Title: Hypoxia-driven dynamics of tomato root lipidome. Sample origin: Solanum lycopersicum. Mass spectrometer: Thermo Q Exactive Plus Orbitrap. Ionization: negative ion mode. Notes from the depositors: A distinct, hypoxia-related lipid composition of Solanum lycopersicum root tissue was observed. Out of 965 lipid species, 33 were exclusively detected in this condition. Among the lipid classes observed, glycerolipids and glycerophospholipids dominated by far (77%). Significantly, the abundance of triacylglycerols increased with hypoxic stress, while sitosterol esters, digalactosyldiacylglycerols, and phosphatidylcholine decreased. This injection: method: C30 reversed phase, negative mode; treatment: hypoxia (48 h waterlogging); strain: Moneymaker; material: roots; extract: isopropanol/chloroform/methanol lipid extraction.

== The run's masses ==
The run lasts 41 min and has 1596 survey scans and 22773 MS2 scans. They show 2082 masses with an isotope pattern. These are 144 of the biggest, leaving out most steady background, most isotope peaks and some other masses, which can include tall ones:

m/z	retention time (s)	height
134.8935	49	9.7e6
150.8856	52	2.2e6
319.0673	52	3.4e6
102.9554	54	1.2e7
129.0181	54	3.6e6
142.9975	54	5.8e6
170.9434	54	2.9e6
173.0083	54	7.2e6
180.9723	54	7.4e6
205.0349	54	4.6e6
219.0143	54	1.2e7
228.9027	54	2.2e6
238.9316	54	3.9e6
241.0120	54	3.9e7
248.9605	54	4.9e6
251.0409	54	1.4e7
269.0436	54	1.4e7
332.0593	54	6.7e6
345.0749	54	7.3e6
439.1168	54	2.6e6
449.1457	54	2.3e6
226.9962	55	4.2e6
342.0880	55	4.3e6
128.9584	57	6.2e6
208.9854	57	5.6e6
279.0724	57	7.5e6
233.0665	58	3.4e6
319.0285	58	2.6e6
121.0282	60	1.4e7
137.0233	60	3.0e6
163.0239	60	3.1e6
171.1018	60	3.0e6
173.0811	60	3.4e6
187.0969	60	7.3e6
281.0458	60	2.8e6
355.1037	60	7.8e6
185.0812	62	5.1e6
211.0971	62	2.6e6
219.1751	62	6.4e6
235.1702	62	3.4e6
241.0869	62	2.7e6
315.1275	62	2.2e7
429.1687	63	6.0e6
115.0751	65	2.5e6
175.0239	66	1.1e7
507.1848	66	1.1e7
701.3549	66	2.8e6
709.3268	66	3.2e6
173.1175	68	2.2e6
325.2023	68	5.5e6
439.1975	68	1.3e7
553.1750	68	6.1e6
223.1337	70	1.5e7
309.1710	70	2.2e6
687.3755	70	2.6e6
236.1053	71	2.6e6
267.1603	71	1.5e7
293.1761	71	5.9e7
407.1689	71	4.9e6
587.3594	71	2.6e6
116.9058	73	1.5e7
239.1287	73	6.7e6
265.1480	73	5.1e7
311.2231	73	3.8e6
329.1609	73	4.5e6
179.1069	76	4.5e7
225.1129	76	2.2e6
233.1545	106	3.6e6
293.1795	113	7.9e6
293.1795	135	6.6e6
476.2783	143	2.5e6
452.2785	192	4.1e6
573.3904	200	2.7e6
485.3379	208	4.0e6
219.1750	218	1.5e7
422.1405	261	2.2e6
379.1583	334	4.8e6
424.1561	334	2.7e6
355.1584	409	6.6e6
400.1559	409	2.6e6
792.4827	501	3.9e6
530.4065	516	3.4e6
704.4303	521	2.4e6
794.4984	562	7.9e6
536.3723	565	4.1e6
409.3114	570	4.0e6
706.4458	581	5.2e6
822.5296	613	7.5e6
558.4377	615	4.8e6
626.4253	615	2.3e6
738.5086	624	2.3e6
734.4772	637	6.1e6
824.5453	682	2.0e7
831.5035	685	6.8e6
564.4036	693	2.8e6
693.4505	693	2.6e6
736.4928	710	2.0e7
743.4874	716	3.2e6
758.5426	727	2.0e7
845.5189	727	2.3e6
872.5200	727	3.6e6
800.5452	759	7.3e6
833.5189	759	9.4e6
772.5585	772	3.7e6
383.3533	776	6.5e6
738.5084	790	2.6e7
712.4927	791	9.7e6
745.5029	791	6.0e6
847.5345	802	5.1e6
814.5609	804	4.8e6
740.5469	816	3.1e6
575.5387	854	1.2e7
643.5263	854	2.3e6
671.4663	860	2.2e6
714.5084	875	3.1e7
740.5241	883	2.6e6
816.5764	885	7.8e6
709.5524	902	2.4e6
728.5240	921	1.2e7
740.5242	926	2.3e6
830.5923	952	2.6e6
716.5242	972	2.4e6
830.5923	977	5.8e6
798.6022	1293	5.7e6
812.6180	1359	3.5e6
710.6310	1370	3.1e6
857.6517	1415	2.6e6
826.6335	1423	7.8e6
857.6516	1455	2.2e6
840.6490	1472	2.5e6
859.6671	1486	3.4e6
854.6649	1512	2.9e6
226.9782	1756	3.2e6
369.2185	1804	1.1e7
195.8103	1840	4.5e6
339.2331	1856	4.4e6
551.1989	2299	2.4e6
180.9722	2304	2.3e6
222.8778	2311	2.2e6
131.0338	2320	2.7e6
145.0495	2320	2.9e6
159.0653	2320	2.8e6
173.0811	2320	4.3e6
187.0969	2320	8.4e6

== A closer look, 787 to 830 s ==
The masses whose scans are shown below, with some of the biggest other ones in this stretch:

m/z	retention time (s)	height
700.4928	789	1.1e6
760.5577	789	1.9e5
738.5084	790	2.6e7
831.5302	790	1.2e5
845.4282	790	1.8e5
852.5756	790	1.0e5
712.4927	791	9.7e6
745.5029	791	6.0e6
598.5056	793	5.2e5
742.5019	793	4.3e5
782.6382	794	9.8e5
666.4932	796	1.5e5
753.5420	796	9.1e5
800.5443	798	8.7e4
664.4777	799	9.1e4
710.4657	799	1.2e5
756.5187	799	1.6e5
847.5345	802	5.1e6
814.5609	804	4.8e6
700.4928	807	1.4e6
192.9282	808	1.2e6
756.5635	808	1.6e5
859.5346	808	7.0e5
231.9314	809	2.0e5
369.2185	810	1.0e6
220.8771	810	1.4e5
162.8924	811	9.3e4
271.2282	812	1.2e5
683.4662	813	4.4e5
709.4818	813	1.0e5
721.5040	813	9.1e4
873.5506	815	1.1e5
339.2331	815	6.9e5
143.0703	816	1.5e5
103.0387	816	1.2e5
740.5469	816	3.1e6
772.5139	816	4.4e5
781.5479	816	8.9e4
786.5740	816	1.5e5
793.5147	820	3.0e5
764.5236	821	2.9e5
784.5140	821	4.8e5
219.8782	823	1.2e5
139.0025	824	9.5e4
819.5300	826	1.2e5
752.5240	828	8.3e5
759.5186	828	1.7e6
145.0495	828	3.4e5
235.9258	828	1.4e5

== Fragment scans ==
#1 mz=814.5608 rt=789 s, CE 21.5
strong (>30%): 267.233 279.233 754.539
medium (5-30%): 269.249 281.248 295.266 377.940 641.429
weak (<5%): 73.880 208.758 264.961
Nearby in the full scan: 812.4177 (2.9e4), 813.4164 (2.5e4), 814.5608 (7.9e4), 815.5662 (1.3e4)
Lipid: PC 17:1_18:2 (C43H80NO8P, [M+HCOO]-).

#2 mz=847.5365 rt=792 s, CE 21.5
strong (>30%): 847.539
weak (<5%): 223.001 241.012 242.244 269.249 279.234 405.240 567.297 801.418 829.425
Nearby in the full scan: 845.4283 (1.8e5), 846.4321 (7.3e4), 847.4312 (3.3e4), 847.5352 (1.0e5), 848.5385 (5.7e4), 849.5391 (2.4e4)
Fragments are those of a phosphatidylinositol. Mass fits PI 17:0_18:2, C44H81O13P, as [M-H]-.

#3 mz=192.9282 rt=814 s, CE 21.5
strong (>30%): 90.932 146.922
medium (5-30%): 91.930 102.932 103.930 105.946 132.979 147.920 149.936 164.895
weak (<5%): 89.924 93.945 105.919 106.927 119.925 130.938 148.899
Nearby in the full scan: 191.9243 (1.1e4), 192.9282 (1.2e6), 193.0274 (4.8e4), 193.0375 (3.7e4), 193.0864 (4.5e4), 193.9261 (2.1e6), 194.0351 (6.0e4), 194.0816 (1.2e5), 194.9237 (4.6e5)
Likely inorganic or metal-containing ion. Confidence 0.80.

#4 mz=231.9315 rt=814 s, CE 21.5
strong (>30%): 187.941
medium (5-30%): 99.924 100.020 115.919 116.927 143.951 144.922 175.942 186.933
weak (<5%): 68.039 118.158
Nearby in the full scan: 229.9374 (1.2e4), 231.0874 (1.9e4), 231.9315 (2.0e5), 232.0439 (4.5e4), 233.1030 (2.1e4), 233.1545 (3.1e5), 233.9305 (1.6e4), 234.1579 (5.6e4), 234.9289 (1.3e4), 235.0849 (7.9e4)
Likely inorganic or metal-containing ion. Confidence 0.80.

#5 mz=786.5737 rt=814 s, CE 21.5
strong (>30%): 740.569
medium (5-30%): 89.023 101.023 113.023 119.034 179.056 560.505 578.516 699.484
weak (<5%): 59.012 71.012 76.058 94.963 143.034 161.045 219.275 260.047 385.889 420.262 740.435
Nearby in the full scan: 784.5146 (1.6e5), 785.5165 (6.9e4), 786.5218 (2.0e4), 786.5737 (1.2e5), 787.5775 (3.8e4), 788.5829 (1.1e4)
Composition C43H80NO11-; not identified further. Confidence 0.93. Class: Sphingolipids. This scan alone may not settle the call.

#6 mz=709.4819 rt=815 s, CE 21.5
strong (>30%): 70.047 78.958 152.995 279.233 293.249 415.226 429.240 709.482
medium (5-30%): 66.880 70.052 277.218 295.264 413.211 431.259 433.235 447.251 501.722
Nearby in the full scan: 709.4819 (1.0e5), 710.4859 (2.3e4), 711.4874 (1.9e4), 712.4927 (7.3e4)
[M-H]- of PA 18:2_19:2, C40H71O8P (rule-based lipid annotation).

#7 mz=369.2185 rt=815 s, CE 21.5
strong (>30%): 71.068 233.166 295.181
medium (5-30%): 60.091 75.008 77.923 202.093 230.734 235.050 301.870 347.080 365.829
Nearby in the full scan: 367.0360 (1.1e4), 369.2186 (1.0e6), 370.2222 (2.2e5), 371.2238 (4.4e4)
Best ion formula, uncertain: C22H29N2O3-. This scan alone may not settle the call.

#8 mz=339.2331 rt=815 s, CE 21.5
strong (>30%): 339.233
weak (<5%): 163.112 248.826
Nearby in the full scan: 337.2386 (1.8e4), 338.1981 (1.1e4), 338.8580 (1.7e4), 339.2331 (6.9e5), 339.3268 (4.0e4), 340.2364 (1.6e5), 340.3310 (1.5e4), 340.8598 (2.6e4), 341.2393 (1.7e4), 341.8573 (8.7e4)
[M-H]- of C23H32O2, probably 2,2`-Methylenebis(6-tert-butyl-p-cresol), Cc1cc(Cc2cc(C)cc(C(C)(C)C)c2O)c(O)c(C(C)(C)C)c1.

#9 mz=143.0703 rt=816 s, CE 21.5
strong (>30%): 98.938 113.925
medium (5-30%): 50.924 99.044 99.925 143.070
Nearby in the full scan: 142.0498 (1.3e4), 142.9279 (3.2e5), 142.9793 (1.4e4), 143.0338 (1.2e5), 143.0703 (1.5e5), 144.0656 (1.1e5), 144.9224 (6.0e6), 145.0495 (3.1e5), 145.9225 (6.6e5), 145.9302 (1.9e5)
Likely inorganic or metal-containing ion. Confidence 0.80. The spectrum may be mixed.

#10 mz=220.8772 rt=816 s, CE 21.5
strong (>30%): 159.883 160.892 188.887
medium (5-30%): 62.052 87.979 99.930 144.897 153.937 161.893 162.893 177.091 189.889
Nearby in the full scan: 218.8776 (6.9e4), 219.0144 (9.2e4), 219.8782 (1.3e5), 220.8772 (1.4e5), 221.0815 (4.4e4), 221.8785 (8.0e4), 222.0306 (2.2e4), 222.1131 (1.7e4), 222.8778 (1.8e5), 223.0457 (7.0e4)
Likely inorganic or metal-containing ion. Confidence 0.80.

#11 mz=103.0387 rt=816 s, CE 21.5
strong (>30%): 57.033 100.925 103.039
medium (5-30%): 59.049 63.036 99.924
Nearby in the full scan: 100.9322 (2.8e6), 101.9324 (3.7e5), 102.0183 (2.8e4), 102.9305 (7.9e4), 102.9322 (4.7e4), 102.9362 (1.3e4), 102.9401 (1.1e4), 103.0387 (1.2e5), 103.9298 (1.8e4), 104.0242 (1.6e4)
Losses from the precursor: CH2O2 to 57.033. The spectrum may be mixed.

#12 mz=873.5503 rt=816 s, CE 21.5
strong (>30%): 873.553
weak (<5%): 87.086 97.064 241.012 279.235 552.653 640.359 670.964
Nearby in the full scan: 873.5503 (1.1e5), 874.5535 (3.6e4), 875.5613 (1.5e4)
Probably PI 37:3, C46H83O13P, as [M-H]-.

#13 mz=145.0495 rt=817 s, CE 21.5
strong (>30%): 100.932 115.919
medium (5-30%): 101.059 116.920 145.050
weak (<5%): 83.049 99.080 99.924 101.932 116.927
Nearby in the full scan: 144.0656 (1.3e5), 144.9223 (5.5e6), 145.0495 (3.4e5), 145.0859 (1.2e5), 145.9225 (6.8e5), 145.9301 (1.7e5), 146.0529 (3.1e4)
Likely inorganic or metal-containing ion. Confidence 0.80. The spectrum may be mixed.

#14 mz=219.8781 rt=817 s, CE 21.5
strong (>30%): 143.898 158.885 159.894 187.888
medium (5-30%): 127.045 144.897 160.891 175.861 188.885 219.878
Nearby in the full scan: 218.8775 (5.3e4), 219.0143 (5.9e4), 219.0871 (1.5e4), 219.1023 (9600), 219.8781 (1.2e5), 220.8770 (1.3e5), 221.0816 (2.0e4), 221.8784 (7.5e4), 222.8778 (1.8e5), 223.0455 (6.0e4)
Likely inorganic or metal-containing ion. Confidence 0.80.

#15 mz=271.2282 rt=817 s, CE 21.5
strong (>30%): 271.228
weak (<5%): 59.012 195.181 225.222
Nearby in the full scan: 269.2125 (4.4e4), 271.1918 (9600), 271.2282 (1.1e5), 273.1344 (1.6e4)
Composition C16H31O3-; not identified further.

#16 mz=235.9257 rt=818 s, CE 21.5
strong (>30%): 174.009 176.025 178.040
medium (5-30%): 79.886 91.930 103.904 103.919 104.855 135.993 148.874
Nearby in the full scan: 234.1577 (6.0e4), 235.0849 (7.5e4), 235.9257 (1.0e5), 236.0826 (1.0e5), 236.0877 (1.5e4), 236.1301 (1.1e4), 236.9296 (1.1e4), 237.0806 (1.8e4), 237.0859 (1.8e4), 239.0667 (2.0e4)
Likely inorganic or metal-containing ion. This scan alone may not settle the call. Confidence 0.78. The spectrum may be mixed.

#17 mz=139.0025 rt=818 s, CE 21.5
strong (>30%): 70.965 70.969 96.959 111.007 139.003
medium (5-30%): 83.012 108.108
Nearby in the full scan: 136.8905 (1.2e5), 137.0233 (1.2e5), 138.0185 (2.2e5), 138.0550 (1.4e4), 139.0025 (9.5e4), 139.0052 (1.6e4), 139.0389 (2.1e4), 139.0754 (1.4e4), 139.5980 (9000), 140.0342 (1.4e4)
Likely inorganic or metal-containing ion. Confidence 0.80.

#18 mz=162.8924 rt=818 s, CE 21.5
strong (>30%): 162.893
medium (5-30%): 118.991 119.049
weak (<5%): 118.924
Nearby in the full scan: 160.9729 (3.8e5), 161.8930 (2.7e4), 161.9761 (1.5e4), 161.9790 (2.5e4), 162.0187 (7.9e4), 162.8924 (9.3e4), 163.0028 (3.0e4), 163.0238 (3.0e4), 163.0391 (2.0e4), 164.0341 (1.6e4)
Likely inorganic or metal-containing ion. This scan alone may not settle the call. Confidence 0.78. The spectrum may be mixed.

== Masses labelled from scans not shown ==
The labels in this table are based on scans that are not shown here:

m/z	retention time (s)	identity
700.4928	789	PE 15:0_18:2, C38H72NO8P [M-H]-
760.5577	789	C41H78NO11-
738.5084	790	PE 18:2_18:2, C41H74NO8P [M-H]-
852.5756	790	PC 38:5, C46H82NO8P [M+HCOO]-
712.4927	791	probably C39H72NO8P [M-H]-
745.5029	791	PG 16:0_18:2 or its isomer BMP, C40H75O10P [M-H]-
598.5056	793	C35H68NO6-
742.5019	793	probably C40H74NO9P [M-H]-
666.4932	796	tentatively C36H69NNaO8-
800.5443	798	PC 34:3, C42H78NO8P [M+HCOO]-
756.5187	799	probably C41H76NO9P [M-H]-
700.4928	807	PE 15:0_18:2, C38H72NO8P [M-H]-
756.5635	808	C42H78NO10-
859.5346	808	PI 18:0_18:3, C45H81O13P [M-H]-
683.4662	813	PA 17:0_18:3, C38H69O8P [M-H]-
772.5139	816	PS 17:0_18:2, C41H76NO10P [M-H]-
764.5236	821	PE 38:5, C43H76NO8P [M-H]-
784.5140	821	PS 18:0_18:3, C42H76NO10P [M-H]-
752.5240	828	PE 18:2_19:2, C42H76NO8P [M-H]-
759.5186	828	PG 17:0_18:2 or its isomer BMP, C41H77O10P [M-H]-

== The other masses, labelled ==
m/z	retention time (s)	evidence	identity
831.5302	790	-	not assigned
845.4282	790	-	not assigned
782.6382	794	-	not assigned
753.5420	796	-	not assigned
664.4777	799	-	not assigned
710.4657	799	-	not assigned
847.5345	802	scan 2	PI 17:0_18:2, C44H81O13P [M-H]-
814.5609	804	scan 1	PC 17:1_18:2, C43H80NO8P [M+HCOO]-
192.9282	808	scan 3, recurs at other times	probably an inorganic or metal-containing ion (perhaps background, or a peak's tail)
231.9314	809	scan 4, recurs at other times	probably an inorganic or metal-containing ion (perhaps background, or a peak's tail)
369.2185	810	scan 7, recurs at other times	tentatively C22H29N2O3- (perhaps background, or a peak's tail)
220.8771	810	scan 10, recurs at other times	probably an inorganic or metal-containing ion (perhaps background, or a peak's tail)
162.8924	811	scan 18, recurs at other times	probably an inorganic or metal-containing ion (perhaps background, or a peak's tail)
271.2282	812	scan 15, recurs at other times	probably C16H31O3- (perhaps background, or a peak's tail)
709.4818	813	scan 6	PA 18:2_19:2, C40H71O8P [M-H]-
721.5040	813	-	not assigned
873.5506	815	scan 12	likely PI 37:3, C46H83O13P [M-H]-
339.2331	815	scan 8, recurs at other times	likely 2,2`-Methylenebis(6-tert-butyl-p-cresol), C23H32O2 [M-H]-, usually a lab contaminant (perhaps background, or a peak's tail)
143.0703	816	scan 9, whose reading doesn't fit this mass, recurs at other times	not assigned (perhaps background, or a peak's tail)
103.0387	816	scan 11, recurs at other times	not assigned (perhaps background, or a peak's tail)
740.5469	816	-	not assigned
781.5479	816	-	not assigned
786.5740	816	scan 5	probably C43H80NO11-
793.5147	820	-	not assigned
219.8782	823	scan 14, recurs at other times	probably an inorganic or metal-containing ion (perhaps background, or a peak's tail)
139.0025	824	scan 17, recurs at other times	probably an inorganic or metal-containing ion (perhaps background, or a peak's tail)
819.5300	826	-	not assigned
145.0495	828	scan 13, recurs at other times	probably an inorganic or metal-containing ion (perhaps background, or a peak's tail)
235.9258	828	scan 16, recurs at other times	probably an inorganic or metal-containing ion (perhaps background, or a peak's tail)